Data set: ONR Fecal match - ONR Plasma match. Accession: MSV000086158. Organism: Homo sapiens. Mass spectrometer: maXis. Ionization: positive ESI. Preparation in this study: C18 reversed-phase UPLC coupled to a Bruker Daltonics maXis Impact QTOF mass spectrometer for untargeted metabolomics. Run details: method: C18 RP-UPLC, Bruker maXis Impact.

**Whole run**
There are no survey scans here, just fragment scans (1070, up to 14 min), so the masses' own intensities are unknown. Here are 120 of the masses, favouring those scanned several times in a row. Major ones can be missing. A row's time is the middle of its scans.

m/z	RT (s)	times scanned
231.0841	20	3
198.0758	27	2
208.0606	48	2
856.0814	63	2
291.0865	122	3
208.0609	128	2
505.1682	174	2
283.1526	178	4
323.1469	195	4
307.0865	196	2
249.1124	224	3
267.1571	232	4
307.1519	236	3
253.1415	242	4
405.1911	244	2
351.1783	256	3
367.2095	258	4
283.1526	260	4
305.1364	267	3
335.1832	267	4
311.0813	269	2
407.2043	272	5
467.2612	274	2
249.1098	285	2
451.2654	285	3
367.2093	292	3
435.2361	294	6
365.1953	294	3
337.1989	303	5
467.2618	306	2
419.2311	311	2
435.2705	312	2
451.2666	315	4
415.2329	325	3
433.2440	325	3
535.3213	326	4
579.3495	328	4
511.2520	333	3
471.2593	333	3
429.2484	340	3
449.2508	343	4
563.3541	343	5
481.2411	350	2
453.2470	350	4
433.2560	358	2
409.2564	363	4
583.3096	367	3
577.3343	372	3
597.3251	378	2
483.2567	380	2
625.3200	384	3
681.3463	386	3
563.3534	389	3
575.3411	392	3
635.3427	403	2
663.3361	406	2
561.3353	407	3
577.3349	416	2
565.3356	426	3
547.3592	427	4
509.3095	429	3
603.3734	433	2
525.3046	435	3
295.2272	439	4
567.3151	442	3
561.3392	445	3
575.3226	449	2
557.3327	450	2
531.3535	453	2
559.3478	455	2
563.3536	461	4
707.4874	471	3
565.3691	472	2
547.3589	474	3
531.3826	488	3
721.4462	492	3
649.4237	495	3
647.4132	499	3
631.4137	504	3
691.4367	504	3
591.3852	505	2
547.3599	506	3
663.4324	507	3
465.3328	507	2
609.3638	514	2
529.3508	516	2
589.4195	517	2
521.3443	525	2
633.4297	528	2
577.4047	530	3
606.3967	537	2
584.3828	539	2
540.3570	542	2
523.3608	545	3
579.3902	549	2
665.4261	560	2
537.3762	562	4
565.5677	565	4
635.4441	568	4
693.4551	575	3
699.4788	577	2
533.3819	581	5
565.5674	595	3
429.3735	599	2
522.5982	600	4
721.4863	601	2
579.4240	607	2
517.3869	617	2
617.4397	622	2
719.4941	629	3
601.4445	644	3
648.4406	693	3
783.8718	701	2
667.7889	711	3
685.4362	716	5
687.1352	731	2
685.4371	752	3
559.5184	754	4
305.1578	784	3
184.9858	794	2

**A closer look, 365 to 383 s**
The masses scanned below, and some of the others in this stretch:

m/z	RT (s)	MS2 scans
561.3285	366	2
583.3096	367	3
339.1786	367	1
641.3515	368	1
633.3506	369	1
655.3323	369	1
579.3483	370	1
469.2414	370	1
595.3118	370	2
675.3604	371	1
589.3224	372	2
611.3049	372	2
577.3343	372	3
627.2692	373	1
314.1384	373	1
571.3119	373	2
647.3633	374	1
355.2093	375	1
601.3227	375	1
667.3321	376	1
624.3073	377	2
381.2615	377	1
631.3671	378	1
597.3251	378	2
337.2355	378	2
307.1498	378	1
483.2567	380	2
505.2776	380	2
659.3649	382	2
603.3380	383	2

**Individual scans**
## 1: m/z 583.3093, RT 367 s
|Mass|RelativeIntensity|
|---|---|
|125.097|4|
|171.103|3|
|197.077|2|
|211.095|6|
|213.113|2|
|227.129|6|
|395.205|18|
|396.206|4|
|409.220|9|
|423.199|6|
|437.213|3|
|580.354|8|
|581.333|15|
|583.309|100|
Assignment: Tentative composition C28H48NaO11+.
Peak formulas, by exact mass:
  583.309 C28H48NaO11+ (precursor)
  423.199 C20H32NaO8+ (loss of C8H16O3)
  409.220 C20H34NaO7+ (loss of C8H14O4)
  395.205 C19H32NaO7+ (loss of C9H16O4)
  227.129 C12H19O4+
  213.113 C11H17O4+
  211.095 C9H16NaO4+

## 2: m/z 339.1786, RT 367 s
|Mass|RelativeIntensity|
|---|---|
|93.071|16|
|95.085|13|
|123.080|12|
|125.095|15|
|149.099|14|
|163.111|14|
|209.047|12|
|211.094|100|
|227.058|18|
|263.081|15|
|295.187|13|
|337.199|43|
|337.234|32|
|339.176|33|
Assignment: Fragments with one fitting formula: 95.085 C7H11+. No confident formula. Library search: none.

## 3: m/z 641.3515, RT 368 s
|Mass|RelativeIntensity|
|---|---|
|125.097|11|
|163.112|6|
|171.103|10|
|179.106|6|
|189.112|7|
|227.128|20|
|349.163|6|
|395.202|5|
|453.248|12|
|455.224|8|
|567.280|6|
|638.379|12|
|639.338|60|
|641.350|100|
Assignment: Fragments with one fitting formula: 163.112 C11H15O+. No confident formula. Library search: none.

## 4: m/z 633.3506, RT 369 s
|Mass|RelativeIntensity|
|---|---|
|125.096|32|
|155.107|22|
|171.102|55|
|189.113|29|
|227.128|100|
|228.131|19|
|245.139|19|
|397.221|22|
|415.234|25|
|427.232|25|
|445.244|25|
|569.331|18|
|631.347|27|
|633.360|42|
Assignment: Tentative composition C31H53O13+.
Peak formulas, by exact mass:
  445.244 C22H37O9+ (loss of C9H16O4)
  427.232 C22H35O8+
  415.234 C21H35O8+
  245.139 C12H21O5+
  227.128 C12H19O4+
  189.113 C9H17O4+
  171.102 C9H15O3+
  155.107 C9H15O2+

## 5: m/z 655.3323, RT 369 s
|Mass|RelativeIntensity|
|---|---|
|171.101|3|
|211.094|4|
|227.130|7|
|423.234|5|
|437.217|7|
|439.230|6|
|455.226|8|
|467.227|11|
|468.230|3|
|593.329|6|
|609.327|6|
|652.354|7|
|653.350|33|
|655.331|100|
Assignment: Tentative composition C31H52NaO13+.

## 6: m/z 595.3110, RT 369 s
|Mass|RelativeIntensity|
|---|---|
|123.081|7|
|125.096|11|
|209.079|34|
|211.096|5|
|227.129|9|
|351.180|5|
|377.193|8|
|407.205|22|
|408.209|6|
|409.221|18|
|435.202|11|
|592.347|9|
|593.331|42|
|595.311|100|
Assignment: No confident formula. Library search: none.

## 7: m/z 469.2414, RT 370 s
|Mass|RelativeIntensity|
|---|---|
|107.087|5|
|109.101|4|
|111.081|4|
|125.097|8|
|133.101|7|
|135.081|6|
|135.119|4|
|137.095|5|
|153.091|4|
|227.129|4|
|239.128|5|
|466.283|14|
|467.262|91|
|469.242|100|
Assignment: Fragments with one fitting formula: 133.101 C10H13+. No confident formula. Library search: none.

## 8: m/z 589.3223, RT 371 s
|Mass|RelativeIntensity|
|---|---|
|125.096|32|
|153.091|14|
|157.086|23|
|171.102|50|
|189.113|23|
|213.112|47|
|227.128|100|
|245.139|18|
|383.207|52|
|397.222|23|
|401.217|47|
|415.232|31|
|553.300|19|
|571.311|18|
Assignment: Tentative composition C29H49O12+.
Peak formulas, by exact mass:
  571.311 C29H47O11+ (loss of H2O)
  401.217 C20H33O8+ (loss of C9H16O4)
  397.222 C21H33O7+ (loss of C8H16O5)
  383.207 C20H31O7+
  245.139 C12H21O5+
  227.128 C12H19O4+
  213.112 C11H17O4+
  189.113 C9H17O4+
  171.102 C9H15O3+
  157.086 C8H13O3+
  153.091 C9H13O2+

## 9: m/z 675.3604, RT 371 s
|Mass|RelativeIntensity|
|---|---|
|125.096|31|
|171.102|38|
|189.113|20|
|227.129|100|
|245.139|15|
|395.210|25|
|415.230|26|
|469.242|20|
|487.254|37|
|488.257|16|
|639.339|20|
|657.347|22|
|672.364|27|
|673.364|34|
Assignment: Tentative composition C33H55O14+. Estimated probability 0.59.
Peak formulas, by exact mass:
  639.339 C33H51O12+ (loss of 2 H2O)
  487.254 C24H39O10+ (loss of C9H16O4)
  245.139 C12H21O5+
  227.129 C12H19O4+
  189.113 C9H17O4+
  171.102 C9H15O3+

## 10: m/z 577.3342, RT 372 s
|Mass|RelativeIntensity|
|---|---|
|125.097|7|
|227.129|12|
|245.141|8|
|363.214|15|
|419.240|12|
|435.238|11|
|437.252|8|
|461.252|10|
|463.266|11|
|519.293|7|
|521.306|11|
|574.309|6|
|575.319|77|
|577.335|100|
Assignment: No confident formula. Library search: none.

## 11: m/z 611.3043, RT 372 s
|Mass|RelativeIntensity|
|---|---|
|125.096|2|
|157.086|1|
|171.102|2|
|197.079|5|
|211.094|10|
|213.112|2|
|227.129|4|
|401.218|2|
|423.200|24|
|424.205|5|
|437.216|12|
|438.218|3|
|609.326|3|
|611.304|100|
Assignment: Tentative composition C29H48NaO12+.
Peak formulas, by exact mass:
  611.304 C29H48NaO12+ (precursor)
  437.216 C21H34NaO8+ (loss of C8H14O4)
  423.200 C20H32NaO8+ (loss of C9H16O4)
  401.218 C20H33O8+
  227.129 C12H19O4+
  213.112 C11H17O4+
  211.094 C9H16NaO4+
  197.079 C8H14NaO4+
  171.102 C9H15O3+
  157.086 C8H13O3+

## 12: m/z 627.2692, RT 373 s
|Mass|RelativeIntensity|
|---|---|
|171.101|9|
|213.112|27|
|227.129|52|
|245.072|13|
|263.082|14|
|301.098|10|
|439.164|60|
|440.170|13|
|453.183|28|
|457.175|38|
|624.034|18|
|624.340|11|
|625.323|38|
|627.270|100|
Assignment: No confident formula. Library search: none.

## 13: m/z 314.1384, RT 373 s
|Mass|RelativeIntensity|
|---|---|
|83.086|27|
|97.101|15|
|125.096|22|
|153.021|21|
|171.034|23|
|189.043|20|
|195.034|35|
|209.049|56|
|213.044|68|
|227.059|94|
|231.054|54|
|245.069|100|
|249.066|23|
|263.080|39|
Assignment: Fragments with one fitting formula: 83.086 C6H11+. No confident formula. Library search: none.

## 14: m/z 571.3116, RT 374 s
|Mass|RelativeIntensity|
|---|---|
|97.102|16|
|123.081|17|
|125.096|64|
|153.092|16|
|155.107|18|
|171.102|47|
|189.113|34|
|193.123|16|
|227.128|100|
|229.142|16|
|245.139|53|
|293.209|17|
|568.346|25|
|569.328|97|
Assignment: Tentative composition C29H47O11+.
Peak formulas, by exact mass:
  245.139 C12H21O5+
  227.128 C12H19O4+
  193.123 C12H17O2+
  189.113 C9H17O4+
  171.102 C9H15O3+
  155.107 C9H15O2+
  153.092 C9H13O2+
  123.081 C8H11O+
  97.102 C7H13+

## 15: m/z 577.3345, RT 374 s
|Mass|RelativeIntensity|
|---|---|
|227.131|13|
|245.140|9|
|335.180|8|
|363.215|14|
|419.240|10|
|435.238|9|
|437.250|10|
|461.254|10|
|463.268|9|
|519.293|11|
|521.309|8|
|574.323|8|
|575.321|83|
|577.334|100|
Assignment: No confident formula. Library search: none.

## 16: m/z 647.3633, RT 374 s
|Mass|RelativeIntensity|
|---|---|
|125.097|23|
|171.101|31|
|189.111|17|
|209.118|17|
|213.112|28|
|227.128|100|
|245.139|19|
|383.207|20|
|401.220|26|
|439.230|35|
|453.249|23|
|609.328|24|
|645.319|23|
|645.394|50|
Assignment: No confident formula. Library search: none.

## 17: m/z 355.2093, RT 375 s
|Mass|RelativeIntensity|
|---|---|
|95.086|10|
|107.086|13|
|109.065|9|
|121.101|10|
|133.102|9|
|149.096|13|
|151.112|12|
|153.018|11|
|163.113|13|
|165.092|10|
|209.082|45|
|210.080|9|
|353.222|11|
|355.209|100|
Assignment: Fragments with one fitting formula: 151.112 C10H15O+, 121.101 C9H13+, 109.065 C7H9O+, 107.086 C8H11+. No confident formula. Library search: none.

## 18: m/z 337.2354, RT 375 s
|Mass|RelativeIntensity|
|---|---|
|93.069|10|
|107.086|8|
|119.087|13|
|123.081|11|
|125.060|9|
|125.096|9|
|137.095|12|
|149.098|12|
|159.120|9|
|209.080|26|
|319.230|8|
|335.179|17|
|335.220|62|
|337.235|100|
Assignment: Fragments with one fitting formula: 125.060 C7H9O2+, 123.081 C8H11O+. No confident formula. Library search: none.

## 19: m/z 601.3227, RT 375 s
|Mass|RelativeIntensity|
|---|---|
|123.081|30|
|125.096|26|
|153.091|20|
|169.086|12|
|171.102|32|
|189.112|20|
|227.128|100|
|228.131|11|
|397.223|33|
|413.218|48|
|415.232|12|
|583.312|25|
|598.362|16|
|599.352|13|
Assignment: Tentative composition C30H49O12+. Estimated probability 0.58.
Peak formulas, by exact mass:
  583.312 C30H47O11+ (loss of H2O)
  415.232 C21H35O8+ (loss of C9H14O4)
  413.218 C21H33O8+ (loss of C9H16O4)
  397.223 C21H33O7+
  227.128 C12H19O4+
  189.112 C9H17O4+
  171.102 C9H15O3+
  169.086 C9H13O3+
  153.091 C9H13O2+
  123.081 C8H11O+

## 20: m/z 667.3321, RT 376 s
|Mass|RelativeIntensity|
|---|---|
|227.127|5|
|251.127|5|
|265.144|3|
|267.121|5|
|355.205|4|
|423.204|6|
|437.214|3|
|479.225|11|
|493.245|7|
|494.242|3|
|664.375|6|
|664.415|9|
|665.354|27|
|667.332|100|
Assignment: No confident formula. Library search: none.

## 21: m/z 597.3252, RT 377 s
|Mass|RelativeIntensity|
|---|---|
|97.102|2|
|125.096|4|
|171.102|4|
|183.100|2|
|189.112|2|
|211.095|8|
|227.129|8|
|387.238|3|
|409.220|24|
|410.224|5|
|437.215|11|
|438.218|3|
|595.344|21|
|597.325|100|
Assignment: Tentative composition C29H50NaO11+.
Peak formulas, by exact mass:
  597.325 C29H50NaO11+ (precursor)
  437.215 C21H34NaO8+ (loss of C8H16O3)
  409.220 C20H34NaO7+ (loss of C9H16O4)
  387.238 C20H35O7+
  227.129 C12H19O4+
  211.095 C9H16NaO4+
  189.112 C9H17O4+
  183.100 C8H16NaO3+
  171.102 C9H15O3+
  97.102 C7H13+

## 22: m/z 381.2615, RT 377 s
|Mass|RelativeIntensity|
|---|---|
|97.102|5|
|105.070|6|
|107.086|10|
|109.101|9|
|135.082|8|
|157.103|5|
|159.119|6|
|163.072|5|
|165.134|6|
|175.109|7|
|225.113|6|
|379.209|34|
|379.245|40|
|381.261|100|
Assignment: Fragments with one fitting formula: 109.101 C8H13+, 107.086 C8H11+, 105.070 C8H9+, 97.102 C7H13+. No confident formula. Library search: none.

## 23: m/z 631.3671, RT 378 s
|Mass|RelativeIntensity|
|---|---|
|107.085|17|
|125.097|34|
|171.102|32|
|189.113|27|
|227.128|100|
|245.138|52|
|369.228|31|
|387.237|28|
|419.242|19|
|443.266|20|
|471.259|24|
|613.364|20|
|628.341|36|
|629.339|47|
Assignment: Tentative composition C32H55O12+. The call may need more than this one scan. Estimated probability 0.53.
Peak formulas, by exact mass:
  471.259 C24H39O9+ (loss of C8H16O3)
  369.228 C20H33O6+
  245.138 C12H21O5+
  227.128 C12H19O4+
  189.113 C9H17O4+
  171.102 C9H15O3+
  107.085 C8H11+

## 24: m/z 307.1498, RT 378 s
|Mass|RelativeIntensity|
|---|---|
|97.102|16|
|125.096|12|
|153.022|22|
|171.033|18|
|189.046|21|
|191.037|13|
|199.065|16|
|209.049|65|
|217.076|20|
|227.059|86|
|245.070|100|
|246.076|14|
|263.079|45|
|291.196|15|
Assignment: Probably not a sample metabolite as such: calcium adduct ion, CaC12H29NO3S+. Estimated probability 0.56.

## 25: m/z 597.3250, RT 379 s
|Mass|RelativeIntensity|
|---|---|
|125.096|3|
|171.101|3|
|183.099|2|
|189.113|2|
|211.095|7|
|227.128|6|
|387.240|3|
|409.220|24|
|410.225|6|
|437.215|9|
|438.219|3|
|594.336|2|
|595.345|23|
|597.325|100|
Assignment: Tentative composition C29H50NaO11+.
Peak formulas, by exact mass:
  597.325 C29H50NaO11+ (precursor)
  437.215 C21H34NaO8+ (loss of C8H16O3)
  409.220 C20H34NaO7+ (loss of C9H16O4)
  387.240 C20H35O7+
  227.128 C12H19O4+
  211.095 C9H16NaO4+
  189.113 C9H17O4+
  183.099 C8H16NaO3+
  171.101 C9H15O3+

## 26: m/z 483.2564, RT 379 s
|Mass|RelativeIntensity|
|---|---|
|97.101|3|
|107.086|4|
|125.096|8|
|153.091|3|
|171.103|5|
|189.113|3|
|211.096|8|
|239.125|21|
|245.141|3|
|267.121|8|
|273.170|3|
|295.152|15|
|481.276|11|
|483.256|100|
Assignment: Likely formula C23H40O9 ([M+Na]+, ion C23H40NaO9+). Estimated probability 0.98. Likely class: Glycerolipids.
Peak formulas, by exact mass:
  483.256 C23H40NaO9+ (precursor)
  295.152 C14H24NaO5+ (loss of C9H16O4)
  273.170 C14H25O5+
  267.121 C12H20NaO5+
  239.125 C11H20NaO4+
  189.113 C9H17O4+
  171.103 C9H15O3+
  153.091 C9H13O2+
  107.086 C8H11+
  97.101 C7H13+

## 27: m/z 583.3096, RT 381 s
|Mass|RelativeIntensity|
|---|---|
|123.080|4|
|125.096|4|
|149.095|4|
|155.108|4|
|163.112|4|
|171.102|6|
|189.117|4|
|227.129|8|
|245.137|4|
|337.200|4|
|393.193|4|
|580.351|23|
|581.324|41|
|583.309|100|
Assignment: Fragments with one fitting formula: 171.102 C9H15O3+, 163.112 C11H15O+. No confident formula. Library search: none.

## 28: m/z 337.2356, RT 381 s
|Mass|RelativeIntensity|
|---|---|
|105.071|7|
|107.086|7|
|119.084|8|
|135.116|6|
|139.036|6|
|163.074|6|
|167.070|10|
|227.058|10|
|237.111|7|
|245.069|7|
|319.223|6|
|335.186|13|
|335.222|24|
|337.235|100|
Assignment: Tentative composition C18H34NaO4+. The call may need more than this one scan.

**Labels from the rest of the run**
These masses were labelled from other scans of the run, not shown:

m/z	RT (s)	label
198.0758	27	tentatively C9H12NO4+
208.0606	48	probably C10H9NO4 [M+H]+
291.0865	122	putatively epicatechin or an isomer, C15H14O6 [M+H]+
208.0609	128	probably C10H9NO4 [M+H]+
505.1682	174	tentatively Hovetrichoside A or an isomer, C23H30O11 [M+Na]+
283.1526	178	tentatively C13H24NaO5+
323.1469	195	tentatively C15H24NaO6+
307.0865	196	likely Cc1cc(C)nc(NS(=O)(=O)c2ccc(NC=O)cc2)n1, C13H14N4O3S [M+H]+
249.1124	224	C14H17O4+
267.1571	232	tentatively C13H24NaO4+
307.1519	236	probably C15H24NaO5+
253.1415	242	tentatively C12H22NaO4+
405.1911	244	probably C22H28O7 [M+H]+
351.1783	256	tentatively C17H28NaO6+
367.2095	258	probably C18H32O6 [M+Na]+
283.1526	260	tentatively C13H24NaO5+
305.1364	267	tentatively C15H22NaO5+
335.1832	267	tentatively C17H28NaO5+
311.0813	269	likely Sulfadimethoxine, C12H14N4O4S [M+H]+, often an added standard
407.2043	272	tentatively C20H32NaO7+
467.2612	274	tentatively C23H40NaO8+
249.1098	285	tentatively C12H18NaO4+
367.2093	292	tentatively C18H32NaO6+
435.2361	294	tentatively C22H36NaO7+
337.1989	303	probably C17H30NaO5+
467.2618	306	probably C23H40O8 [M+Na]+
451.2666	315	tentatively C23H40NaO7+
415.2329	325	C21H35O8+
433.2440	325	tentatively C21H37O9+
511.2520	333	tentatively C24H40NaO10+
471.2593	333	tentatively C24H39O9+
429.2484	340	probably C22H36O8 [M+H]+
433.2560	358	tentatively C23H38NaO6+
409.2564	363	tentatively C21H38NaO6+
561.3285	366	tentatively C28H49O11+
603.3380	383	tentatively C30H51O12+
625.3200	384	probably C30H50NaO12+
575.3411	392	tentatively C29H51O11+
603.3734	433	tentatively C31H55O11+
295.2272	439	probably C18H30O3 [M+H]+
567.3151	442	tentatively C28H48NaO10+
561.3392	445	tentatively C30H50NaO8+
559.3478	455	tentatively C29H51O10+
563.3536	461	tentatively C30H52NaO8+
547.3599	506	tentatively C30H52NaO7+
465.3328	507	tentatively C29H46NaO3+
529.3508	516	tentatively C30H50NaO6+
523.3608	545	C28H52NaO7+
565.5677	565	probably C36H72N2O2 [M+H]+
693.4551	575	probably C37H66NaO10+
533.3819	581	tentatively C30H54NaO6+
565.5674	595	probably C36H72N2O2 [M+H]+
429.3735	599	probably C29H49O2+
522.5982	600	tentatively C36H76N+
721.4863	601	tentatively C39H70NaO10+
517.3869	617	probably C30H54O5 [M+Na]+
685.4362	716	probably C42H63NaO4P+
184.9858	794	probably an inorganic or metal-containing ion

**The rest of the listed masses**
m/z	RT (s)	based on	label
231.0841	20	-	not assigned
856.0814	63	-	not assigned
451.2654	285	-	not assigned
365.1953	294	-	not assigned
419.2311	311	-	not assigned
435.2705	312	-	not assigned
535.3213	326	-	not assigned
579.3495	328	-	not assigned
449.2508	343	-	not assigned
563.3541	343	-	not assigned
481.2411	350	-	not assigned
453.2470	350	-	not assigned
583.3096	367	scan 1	tentatively C28H48NaO11+
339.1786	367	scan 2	not assigned
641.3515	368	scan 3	not assigned
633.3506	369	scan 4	tentatively C31H53O13+
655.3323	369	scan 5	tentatively C31H52NaO13+
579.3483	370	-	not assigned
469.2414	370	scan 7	not assigned
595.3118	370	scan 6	not assigned
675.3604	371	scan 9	tentatively C33H55O14+
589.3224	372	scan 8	tentatively C29H49O12+
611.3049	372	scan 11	tentatively C29H48NaO12+
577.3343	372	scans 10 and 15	not assigned
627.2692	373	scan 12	not assigned
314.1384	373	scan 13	not assigned
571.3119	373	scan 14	tentatively C29H47O11+
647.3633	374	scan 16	not assigned
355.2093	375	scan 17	not assigned
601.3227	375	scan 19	tentatively C30H49O12+
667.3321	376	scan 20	not assigned
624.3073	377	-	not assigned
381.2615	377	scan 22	not assigned
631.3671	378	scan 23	tentatively C32H55O12+
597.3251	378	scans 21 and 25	tentatively C29H50NaO11+
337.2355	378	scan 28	tentatively C18H34NaO4+
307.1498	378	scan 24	probably a calcium adduct ion
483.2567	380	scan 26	probably C23H40O9 [M+Na]+
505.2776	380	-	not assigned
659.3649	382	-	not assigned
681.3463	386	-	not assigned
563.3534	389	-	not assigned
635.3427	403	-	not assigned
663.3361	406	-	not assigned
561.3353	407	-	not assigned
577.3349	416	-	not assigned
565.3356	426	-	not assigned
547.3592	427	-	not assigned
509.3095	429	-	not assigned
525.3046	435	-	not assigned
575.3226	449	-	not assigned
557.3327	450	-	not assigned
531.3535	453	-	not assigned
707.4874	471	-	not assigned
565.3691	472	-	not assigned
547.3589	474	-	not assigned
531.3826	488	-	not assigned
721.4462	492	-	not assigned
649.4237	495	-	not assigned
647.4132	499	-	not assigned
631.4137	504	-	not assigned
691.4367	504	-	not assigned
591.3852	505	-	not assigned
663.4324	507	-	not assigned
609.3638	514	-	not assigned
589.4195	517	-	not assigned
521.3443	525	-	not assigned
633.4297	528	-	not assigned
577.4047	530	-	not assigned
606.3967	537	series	probably an ethoxylated polymer, one of a series with steps of C2H4O
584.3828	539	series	probably an ethoxylated polymer, one of a series with steps of C2H4O
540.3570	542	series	probably an ethoxylated polymer, one of a series with steps of C2H4O
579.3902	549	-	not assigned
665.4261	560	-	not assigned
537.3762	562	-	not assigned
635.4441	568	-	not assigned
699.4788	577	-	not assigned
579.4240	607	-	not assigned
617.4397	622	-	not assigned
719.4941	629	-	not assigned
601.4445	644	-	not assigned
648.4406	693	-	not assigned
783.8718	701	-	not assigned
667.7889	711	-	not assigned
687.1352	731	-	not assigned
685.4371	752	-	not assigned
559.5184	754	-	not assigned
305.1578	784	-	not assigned